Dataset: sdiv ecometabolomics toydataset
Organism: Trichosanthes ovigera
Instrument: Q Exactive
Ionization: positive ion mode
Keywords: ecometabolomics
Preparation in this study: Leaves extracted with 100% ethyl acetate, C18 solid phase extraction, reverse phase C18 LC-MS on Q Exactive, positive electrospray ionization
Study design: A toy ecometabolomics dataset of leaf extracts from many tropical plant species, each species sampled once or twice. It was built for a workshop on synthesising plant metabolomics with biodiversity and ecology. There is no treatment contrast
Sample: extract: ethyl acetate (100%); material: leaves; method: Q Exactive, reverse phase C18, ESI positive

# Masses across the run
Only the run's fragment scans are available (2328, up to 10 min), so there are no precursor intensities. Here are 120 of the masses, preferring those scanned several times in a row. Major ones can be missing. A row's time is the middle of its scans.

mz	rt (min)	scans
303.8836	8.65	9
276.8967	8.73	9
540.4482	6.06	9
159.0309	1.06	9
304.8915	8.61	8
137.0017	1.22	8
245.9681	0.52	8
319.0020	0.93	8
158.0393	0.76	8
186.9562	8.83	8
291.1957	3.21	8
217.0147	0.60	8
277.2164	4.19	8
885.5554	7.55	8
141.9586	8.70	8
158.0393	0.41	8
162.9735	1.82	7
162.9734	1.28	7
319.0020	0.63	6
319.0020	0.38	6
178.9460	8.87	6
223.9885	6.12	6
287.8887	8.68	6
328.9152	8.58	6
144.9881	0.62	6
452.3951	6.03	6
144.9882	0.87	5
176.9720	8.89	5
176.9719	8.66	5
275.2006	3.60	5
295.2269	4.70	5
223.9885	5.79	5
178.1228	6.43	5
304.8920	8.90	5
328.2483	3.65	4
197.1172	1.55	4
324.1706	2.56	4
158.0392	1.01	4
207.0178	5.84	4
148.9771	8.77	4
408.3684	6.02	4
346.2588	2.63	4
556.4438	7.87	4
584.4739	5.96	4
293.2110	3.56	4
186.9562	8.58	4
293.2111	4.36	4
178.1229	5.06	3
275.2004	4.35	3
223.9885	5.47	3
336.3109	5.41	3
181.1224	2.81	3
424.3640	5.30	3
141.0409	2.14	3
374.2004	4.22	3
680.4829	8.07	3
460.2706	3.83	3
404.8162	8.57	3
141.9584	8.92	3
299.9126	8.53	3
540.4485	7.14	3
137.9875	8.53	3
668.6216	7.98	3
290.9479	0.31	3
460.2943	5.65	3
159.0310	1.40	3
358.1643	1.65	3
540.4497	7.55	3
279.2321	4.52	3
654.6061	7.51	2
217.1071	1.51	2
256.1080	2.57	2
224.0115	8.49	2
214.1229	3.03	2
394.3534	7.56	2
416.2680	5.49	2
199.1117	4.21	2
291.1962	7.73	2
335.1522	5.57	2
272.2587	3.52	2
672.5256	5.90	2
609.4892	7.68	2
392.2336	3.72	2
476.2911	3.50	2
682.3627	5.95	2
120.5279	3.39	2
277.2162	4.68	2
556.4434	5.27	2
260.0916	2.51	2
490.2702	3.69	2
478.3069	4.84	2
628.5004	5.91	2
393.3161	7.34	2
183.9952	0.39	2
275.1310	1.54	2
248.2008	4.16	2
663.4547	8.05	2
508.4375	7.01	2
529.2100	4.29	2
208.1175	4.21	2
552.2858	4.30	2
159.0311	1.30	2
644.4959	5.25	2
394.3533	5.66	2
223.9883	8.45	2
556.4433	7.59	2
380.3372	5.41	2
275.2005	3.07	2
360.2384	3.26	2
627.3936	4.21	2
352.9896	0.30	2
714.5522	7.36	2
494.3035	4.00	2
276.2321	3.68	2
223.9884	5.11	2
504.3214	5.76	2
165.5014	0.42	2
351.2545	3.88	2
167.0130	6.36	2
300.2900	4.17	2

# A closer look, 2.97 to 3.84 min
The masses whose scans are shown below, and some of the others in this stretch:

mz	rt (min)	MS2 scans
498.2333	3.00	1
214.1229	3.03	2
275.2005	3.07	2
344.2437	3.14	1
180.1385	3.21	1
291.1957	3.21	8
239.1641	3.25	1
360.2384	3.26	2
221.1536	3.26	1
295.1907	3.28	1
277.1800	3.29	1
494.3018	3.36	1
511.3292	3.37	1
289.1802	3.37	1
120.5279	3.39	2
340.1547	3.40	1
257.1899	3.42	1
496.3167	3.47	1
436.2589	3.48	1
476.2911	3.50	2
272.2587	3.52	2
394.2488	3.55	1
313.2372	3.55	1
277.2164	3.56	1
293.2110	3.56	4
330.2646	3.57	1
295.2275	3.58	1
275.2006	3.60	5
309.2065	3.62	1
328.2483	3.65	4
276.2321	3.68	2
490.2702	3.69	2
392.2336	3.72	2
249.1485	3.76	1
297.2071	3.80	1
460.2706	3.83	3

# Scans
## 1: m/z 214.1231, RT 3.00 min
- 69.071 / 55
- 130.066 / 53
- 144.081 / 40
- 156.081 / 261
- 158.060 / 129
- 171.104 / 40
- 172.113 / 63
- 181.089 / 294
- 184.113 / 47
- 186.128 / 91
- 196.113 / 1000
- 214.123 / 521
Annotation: Ion C14H16NO+, likely [M+H]+ of C14H15NO; structure open.
Possible structures for C14H15NO [M+H]+ (probability):
  [6-[(1E)-3-methylbuta-1,3-dienyl]-1H-indol-3-yl]methanol, C=C(C)C=Cc1ccc2c(CO)c[nH]c2c1 0.10
  none of these 0.90
Peak formulas, by exact mass:
  214.123 = precursor
  196.113 = C14H14N+ loss of H2O
  186.128 = C13H16N+ loss of CO
  184.113 = C13H14N+ loss of CH2O
  181.089 = C13H11N+•
  172.113 = C12H14N+ loss of C2H2O
  158.060 = C10H8NO+ loss of C4H8
  156.081 = C11H10N+ loss of C3H6O
  130.066 = C9H8N+ loss of C5H8O
  69.071 = C5H9+

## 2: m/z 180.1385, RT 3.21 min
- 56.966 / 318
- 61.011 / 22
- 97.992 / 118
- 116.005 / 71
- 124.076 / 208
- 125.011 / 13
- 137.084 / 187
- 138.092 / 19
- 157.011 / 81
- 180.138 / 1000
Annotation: Composition C11H18NO+; not identified further.

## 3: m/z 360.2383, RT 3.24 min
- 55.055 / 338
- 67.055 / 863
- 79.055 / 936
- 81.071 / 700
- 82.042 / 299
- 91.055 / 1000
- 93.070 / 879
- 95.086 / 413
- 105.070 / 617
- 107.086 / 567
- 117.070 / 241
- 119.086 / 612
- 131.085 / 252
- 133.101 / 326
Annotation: Ion C18H34NO6+, likely [M+NH4]+ of C18H30O6; structure open.
Peak formulas, by exact mass:
  133.101 = C10H13+
  131.085 = C10H11+
  119.086 = C9H11+
  117.070 = C9H9+
  107.086 = C8H11+
  105.070 = C8H9+
  95.086 = C7H11+
  93.070 = C7H9+
  91.055 = C7H7+
  81.071 = C6H9+
  79.055 = C6H7+
  67.055 = C5H7+
  55.055 = C4H7+

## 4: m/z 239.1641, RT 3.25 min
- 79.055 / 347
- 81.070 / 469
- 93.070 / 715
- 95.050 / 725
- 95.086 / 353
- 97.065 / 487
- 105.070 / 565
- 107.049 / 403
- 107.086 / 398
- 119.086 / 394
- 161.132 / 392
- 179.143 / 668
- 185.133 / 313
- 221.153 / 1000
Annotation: Composition C14H23O3+; not identified further.
Peak formulas, by exact mass:
  221.153 = C14H21O2+ loss of H2O
  185.133 = C14H17+ loss of 3 H2O
  179.143 = C12H19O+ loss of C2H4O2
  161.132 = C12H17+ loss of C2H6O3
  119.086 = C9H11+
  107.086 = C8H11+
  107.049 = C7H7O+
  105.070 = C8H9+
  97.065 = C6H9O+
  95.086 = C7H11+
  95.050 = C6H7O+
  93.070 = C7H9+
  81.070 = C6H9+
  79.055 = C6H7+

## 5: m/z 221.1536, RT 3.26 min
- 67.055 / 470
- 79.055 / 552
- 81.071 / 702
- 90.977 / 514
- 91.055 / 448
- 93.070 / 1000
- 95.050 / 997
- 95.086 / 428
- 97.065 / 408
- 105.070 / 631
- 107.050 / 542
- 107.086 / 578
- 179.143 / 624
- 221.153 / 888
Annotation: Composition C14H21O2+; not identified further.
Peak formulas, by exact mass:
  221.153 = precursor
  179.143 = C12H19O+ loss of C2H2O
  107.086 = C8H11+
  107.050 = C7H7O+
  105.070 = C8H9+
  97.065 = C6H9O+
  95.086 = C7H11+
  95.050 = C6H7O+
  93.070 = C7H9+
  91.055 = C7H7+
  81.071 = C6H9+
  79.055 = C6H7+
  67.055 = C5H7+

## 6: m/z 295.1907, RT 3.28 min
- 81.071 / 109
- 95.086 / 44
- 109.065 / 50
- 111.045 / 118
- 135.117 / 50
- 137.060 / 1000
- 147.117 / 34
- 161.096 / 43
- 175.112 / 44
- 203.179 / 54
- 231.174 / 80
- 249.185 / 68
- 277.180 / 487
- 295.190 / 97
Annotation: Ion C17H27O4+, likely [M+H]+ of C17H26O4; structure open.
Peak formulas, by exact mass:
  295.190 = precursor
  277.180 = C17H25O3+ loss of H2O
  249.185 = C16H25O2+ loss of CH2O2
  231.174 = C16H23O+ loss of CH2O2 + H2O
  203.179 = C15H23+ loss of C2H4O4
  175.112 = C12H15O+
  161.096 = C11H13O+
  137.060 = C8H9O2+
  135.117 = C10H15+
  111.045 = C6H7O2+
  109.065 = C7H9O+
  95.086 = C7H11+
  81.071 = C6H9+

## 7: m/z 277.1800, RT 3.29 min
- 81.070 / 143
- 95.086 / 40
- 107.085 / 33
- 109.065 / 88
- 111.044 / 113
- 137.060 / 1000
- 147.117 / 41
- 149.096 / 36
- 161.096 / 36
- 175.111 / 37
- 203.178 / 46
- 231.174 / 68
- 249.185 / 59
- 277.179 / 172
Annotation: Elutes with scan 6, and the two masses fit one molecule, C17H26O4, as [M+H]+ there and [M+H-H2O]+ here. That would make the ion C17H25O3+.
Peak formulas, by exact mass:
  277.179 = precursor
  249.185 = C16H25O2+ loss of CO
  231.174 = C16H23O+ loss of CH2O2
  147.117 = C11H15+
  137.060 = C8H9O2+
  111.044 = C6H7O2+
  109.065 = C7H9O+
  95.086 = C7H11+
  81.070 = C6H9+

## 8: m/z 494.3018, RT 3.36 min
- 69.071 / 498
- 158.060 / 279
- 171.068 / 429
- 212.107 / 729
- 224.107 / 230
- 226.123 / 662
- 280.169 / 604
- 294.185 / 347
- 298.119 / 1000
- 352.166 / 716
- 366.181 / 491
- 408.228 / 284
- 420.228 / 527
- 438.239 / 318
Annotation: Best ion formula, uncertain: C29H40N3O4+.
Peak formulas, by exact mass:
  438.239 = C25H32N3O4+ loss of C4H8
  420.228 = C25H30N3O3+ loss of C4H10O
  408.228 = C24H30N3O3+ loss of C5H10O
  366.181 = C21H24N3O3+
  352.166 = C20H22N3O3+
  298.119 = C16H16N3O3+
  294.185 = C20H24NO+
  280.169 = C19H22NO+
  226.123 = C15H16NO+
  224.107 = C15H14NO+
  212.107 = C14H14NO+
  171.068 = C11H9NO+•
  158.060 = C10H8NO+
  69.071 = C5H9+

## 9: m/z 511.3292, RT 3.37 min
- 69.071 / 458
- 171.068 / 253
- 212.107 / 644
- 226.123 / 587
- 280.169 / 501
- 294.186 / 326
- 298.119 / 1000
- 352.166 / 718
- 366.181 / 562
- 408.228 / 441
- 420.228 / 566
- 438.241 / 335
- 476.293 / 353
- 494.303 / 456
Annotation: Best ion formula, uncertain: C29H43N4O4+.
Peak formulas, by exact mass:
  494.303 = C29H40N3O4+ loss of NH3
  476.293 = C29H38N3O3+ loss of H2O + NH3
  438.241 = C25H32N3O4+ loss of C4H11N
  420.228 = C27H32O4+•
  408.228 = C24H30N3O3+
  366.181 = C21H24N3O3+
  352.166 = C20H22N3O3+
  298.119 = C16H16N3O3+
  294.186 = C20H24NO+
  226.123 = C15H16NO+
  212.107 = C14H14NO+
  69.071 = C5H9+

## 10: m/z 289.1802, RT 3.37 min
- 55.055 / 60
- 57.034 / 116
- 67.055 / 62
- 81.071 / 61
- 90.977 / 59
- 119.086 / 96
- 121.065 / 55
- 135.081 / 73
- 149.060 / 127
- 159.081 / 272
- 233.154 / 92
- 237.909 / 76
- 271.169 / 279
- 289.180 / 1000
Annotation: Composition C18H25O3+; not identified further.
Peak formulas, by exact mass:
  289.180 = precursor
  271.169 = C18H23O2+ loss of H2O
  233.154 = C15H21O2+ loss of C3H4O
  159.081 = C11H11O+
  149.060 = C9H9O2+
  135.081 = C9H11O+
  121.065 = C8H9O+
  119.086 = C9H11+
  81.071 = C6H9+
  67.055 = C5H7+
  57.034 = C3H5O+
  55.055 = C4H7+

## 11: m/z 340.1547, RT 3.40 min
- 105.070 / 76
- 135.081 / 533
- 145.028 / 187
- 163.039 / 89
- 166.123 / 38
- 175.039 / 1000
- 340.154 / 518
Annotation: Composition C20H22NO4+; not identified further. Likely class: Cinnamic acids and derivatives.
Peak formulas, by exact mass:
  340.154 = precursor
  175.039 = C10H7O3+
  163.039 = C9H7O3+
  145.028 = C9H5O2+
  135.081 = C9H11O+
  105.070 = C8H9+

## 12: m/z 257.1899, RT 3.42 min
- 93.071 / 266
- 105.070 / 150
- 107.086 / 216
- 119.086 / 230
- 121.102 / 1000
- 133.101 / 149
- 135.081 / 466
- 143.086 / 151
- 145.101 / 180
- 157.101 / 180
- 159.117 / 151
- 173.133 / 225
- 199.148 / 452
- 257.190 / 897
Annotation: Composition C18H25O+; not identified further. Likely class: Prenol lipids.
Peak formulas, by exact mass:
  257.190 = precursor
  199.148 = C15H19+ loss of C3H6O
  173.133 = C13H17+ loss of C5H8O
  159.117 = C12H15+ loss of C6H10O
  157.101 = C12H13+
  145.101 = C11H13+
  143.086 = C11H11+
  135.081 = C9H11O+
  133.101 = C10H13+
  121.102 = C9H13+
  119.086 = C9H11+
  107.086 = C8H11+
  105.070 = C8H9+
  93.071 = C7H9+

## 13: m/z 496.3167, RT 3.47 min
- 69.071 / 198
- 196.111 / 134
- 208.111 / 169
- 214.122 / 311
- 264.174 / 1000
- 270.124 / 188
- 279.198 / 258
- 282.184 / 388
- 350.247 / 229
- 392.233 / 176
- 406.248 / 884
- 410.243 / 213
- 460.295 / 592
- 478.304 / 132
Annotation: Precursor loses 2 H2O to 460.295. Candidate ion formulas, none certain: C29H42N3O4+ 0.44.

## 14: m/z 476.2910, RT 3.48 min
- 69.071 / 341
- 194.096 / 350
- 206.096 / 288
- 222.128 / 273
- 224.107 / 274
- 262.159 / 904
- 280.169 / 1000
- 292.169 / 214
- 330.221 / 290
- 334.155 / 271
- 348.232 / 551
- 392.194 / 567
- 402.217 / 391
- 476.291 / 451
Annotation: Ion C29H38N3O3+, likely [M+H]+ of C29H37N3O3; structure open.
Peak formulas, by exact mass:
  476.291 = precursor
  402.217 = C25H28N3O2+ loss of C4H10O
  348.232 = C24H30NO+
  334.155 = C20H20N3O2+
  330.221 = C24H28N+
  292.169 = C20H22NO+
  280.169 = C19H22NO+
  262.159 = C19H20N+
  224.107 = C15H14NO+
  222.128 = C16H16N+
  206.096 = C15H12N+
  194.096 = C14H12N+
  69.071 = C5H9+

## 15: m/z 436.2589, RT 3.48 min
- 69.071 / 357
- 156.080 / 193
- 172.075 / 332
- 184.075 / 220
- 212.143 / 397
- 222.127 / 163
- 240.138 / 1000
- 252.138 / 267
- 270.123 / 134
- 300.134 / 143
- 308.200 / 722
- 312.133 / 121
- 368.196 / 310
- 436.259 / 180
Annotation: Precursor loses C5H8 to 368.196. Candidate ion formulas, none certain: C26H34N3O3+ 0.59. The first would be C26H33N3O3 as [M+H]+. Assuming C26H34N3O3+: fragment formulas: 368.196 C21H26N3O3+, 312.133 C17H18N3O3+, 308.200 C21H26NO+, 300.134 C16H18N3O3+, 270.123 C15H16N3O2+, 252.138 C17H18NO+, 240.138 C16H18NO+, 222.127 C16H16N+, 212.143 C15H18N+, 184.075 C12H10NO+, 172.075 C11H10NO+, 156.080 C11H10N+, 69.071 C5H9+.

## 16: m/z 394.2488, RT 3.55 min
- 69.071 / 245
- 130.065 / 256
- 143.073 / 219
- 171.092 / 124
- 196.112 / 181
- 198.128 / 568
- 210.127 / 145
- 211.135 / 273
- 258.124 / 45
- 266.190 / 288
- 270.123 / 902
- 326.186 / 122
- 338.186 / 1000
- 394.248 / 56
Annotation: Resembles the [M+H]+ spectrum of echinulin (C=CC(C)(C)c1[nH]c2c(CC=C(C)C)cc(CC=C(C)C)cc2c1CC1NC(=O)C(C)NC1=O, m/z 462.3115); the precursor differs by -C5H8. Likely C24H31N3O2, observed as [M+H]+. The scaffold is a hypothesis.
Peak formulas, by exact mass:
  394.248 = precursor
  338.186 = C20H24N3O2+ loss of C4H8
  326.186 = C19H24N3O2+ loss of C5H8
  270.123 = C15H16N3O2+
  266.190 = C19H24N+
  258.124 = C14H16N3O2+
  211.135 = C15H17N+•
  210.127 = C15H16N+
  198.128 = C14H16N+
  196.112 = C14H14N+
  171.092 = C11H11N2+
  143.073 = C10H9N+•
  130.065 = C9H8N+

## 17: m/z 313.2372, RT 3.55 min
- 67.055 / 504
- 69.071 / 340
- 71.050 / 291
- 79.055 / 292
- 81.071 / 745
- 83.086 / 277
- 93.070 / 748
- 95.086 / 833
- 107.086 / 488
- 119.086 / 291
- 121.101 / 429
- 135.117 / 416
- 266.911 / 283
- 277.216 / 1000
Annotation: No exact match. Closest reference: FA 18:2;O3 ([M+H-H2O]+ 311.2217), shifted by +2.0157 (+H2). That gives C18H33O4+. The link is tentative.
Peak formulas, by exact mass:
  277.216 = C18H29O2+ loss of 2 H2O
  135.117 = C10H15+
  121.101 = C9H13+
  119.086 = C9H11+
  107.086 = C8H11+
  95.086 = C7H11+
  93.070 = C7H9+
  83.086 = C6H11+
  81.071 = C6H9+
  79.055 = C6H7+
  69.071 = C5H9+
  67.055 = C5H7+

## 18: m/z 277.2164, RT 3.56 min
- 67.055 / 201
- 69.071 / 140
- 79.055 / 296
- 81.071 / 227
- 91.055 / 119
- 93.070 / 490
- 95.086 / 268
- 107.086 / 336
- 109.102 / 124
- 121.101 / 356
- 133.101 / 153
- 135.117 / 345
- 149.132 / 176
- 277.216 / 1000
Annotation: Composition C18H29O2+; not identified further.
Peak formulas, by exact mass:
  277.216 = precursor
  149.132 = C11H17+
  135.117 = C10H15+
  133.101 = C10H13+
  121.101 = C9H13+
  109.102 = C8H13+
  107.086 = C8H11+
  95.086 = C7H11+
  93.070 = C7H9+
  91.055 = C7H7+
  81.071 = C6H9+
  79.055 = C6H7+
  69.071 = C5H9+
  67.055 = C5H7+

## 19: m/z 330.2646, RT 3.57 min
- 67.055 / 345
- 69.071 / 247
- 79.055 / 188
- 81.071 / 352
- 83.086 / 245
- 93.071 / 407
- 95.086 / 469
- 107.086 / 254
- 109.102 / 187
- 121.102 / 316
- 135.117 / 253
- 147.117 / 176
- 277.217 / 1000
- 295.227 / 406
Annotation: Composition C18H36NO4+; not identified further.
Peak formulas, by exact mass:
  295.227 = C18H31O3+ loss of H2O + NH3
  277.217 = C18H29O2+ loss of 2 H2O + NH3
  147.117 = C11H15+
  135.117 = C10H15+
  121.102 = C9H13+
  109.102 = C8H13+
  107.086 = C8H11+
  95.086 = C7H11+
  93.071 = C7H9+
  83.086 = C6H11+
  81.071 = C6H9+
  79.055 = C6H7+
  69.071 = C5H9+
  67.055 = C5H7+

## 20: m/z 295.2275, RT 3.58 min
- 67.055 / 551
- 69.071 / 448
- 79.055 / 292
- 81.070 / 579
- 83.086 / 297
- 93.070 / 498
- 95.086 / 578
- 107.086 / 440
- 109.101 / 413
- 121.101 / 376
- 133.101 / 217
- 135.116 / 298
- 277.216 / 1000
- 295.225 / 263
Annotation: Composition C18H31O3+; not identified further.
Peak formulas, by exact mass:
  295.225 = precursor
  277.216 = C18H29O2+ loss of H2O
  135.116 = C10H15+
  133.101 = C10H13+
  121.101 = C9H13+
  109.101 = C8H13+
  107.086 = C8H11+
  95.086 = C7H11+
  93.070 = C7H9+
  83.086 = C6H11+
  81.070 = C6H9+
  79.055 = C6H7+
  69.071 = C5H9+
  67.055 = C5H7+

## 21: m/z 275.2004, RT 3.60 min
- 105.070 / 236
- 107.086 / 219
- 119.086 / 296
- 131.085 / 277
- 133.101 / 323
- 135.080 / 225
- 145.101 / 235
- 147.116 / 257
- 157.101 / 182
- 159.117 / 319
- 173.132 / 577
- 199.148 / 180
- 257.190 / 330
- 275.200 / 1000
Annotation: Composition C18H27O2+; not identified further.
Peak formulas, by exact mass:
  275.200 = precursor
  257.190 = C18H25O+ loss of H2O
  199.148 = C15H19+ loss of C3H8O2
  173.132 = C13H17+
  159.117 = C12H15+
  157.101 = C12H13+
  147.116 = C11H15+
  145.101 = C11H13+
  135.080 = C9H11O+
  133.101 = C10H13+
  131.085 = C10H11+
  119.086 = C9H11+
  107.086 = C8H11+
  105.070 = C8H9+

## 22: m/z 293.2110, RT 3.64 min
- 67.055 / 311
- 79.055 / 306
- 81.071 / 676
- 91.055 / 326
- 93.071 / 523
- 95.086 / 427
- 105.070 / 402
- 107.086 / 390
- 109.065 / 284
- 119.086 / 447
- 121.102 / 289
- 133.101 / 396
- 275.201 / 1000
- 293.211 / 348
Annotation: Composition C18H29O3+; not identified further.
Peak formulas, by exact mass:
  293.211 = precursor
  275.201 = C18H27O2+ loss of H2O
  133.101 = C10H13+
  121.102 = C9H13+
  119.086 = C9H11+
  109.065 = C7H9O+
  107.086 = C8H11+
  105.070 = C8H9+
  95.086 = C7H11+
  93.071 = C7H9+
  91.055 = C7H7+
  81.071 = C6H9+
  79.055 = C6H7+
  67.055 = C5H7+

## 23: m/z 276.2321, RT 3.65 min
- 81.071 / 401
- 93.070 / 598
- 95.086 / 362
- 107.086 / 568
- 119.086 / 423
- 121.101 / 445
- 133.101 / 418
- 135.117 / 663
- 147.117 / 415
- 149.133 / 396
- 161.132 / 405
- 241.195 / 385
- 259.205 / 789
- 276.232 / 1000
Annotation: Composition C18H30NO+; not identified further.
Peak formulas, by exact mass:
  276.232 = precursor
  259.205 = C18H27O+ loss of NH3
  241.195 = C18H25+ loss of H2O + NH3
  161.132 = C12H17+
  149.133 = C11H17+
  147.117 = C11H15+
  135.117 = C10H15+
  133.101 = C10H13+
  121.101 = C9H13+
  119.086 = C9H11+
  107.086 = C8H11+
  95.086 = C7H11+
  93.070 = C7H9+
  81.071 = C6H9+

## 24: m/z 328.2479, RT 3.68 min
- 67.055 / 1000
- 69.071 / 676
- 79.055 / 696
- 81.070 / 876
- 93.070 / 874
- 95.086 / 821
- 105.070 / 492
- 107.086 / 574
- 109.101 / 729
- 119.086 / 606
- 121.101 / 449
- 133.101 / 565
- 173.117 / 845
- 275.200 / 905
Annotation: Ion C18H34NO4+, likely [M+NH4]+ of C18H30O4; structure open.
Peak formulas, by exact mass:
  275.200 = C18H27O2+ loss of 2 H2O + NH3
  173.117 = C9H17O3+
  133.101 = C10H13+
  121.101 = C9H13+
  119.086 = C9H11+
  109.101 = C8H13+
  107.086 = C8H11+
  105.070 = C8H9+
  95.086 = C7H11+
  93.070 = C7H9+
  81.070 = C6H9+
  79.055 = C6H7+
  69.071 = C5H9+
  67.055 = C5H7+

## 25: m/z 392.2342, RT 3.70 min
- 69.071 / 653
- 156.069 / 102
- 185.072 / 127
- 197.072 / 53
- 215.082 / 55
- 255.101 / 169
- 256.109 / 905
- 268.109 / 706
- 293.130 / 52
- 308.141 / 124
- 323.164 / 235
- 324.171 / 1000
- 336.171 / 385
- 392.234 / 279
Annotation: Level 3: related to the [M+H]+ ion of neoechinulin A, C=CC(C)(C)c1[nH]c2ccccc2c1C=C1NC(=O)C(C)NC1=O, with +C5H8 (+68.0626 Da). Ion C24H30N3O2+, neutral C24H29N3O2. The link is tentative.
Peak formulas, by exact mass:
  392.234 = precursor
  336.171 = C20H22N3O2+ loss of C4H8
  324.171 = C19H22N3O2+ loss of C5H8
  323.164 = C19H21N3O2+•
  293.130 = C18H17N2O2+ loss of C6H13N
  268.109 = C15H14N3O2+
  256.109 = C14H14N3O2+
  255.101 = C14H13N3O2+•
  197.072 = C12H9N2O+
  185.072 = C11H9N2O+
  156.069 = C10H8N2+•
  69.071 = C5H9+

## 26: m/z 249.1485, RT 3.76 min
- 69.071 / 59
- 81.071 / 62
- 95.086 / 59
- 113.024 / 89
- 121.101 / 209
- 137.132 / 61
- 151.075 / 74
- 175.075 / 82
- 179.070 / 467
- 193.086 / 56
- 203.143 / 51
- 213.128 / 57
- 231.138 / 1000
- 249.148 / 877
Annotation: Ion C15H21O3+, likely [M+H]+ of C15H20O3; structure open.
Peak formulas, by exact mass:
  249.148 = precursor
  231.138 = C15H19O2+ loss of H2O
  213.128 = C15H17O+ loss of 2 H2O
  203.143 = C14H19O+ loss of CH2O2
  193.086 = C11H13O3+ loss of C4H8
  179.070 = C10H11O3+ loss of C5H10
  175.075 = C11H11O2+ loss of C4H10O
  151.075 = C9H11O2+ loss of C6H10O
  137.132 = C10H17+
  121.101 = C9H13+
  113.024 = C5H5O3+
  95.086 = C7H11+
  81.071 = C6H9+
  69.071 = C5H9+

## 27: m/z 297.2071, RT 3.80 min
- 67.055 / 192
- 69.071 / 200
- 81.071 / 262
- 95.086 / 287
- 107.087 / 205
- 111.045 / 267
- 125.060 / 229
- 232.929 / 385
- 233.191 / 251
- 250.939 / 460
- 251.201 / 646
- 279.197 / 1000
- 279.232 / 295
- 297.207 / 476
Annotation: Composition C17H29O4+; not identified further.
Peak formulas, by exact mass:
  297.207 = precursor
  279.197 = C17H27O3+ loss of H2O
  251.201 = C16H27O2+ loss of CH2O2
  233.191 = C16H25O+ loss of CH2O2 + H2O
  125.060 = C7H9O2+
  111.045 = C6H7O2+
  107.087 = C8H11+
  95.086 = C7H11+
  81.071 = C6H9+
  69.071 = C5H9+
  67.055 = C5H7+

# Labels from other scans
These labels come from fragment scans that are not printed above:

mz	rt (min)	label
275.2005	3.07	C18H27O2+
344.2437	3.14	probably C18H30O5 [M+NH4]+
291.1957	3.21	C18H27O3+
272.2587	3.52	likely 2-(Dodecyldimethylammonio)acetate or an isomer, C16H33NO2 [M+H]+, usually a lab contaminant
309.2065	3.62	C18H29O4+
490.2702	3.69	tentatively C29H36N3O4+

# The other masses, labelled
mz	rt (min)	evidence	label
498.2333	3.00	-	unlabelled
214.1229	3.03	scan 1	probably C14H15NO [M+H]+
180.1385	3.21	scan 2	probably C11H18NO+
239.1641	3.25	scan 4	C14H23O3+
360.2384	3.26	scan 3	probably C18H30O6 [M+NH4]+
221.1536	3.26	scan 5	C14H21O2+
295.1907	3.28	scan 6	probably C17H26O4 [M+H]+
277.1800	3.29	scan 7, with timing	probably [M+H-H2O]+ of the molecule that gives 295.1907 (C17H26O4)
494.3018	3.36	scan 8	tentatively C29H40N3O4+
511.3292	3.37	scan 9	tentatively C29H43N4O4+
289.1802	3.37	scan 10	C18H25O3+
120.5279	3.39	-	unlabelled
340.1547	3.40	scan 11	C20H22NO4+
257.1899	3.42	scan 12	C18H25O+
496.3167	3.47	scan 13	unlabelled
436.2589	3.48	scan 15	unlabelled
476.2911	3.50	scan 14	probably C29H37N3O3 [M+H]+
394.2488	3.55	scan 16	probably C24H31N3O2 [M+H]+
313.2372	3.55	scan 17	C18H33O4+
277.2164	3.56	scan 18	C18H29O2+
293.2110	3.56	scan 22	C18H29O3+
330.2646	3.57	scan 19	C18H36NO4+
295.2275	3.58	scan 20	C18H31O3+
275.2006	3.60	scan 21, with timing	probably [M+H-2H2O]+ of the molecule that gives 328.2483 (C18H30O4)
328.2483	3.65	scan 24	probably C18H30O4 [M+NH4]+
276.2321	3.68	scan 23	C18H30NO+
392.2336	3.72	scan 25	probably C24H29N3O2 [M+H]+
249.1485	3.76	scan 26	probably C15H20O3 [M+H]+
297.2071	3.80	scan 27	C17H29O4+
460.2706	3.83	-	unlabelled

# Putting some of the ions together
- At 3.28 min, 2 masses probably come from one molecule, C17H26O4: 295.1907 [M+H]+ and 277.1800 [M+H-H2O]+.
- At 3.65 min, 2 masses probably come from one molecule, C18H30O4: 328.2483 [M+NH4]+ and 275.2006 [M+H-2H2O]+.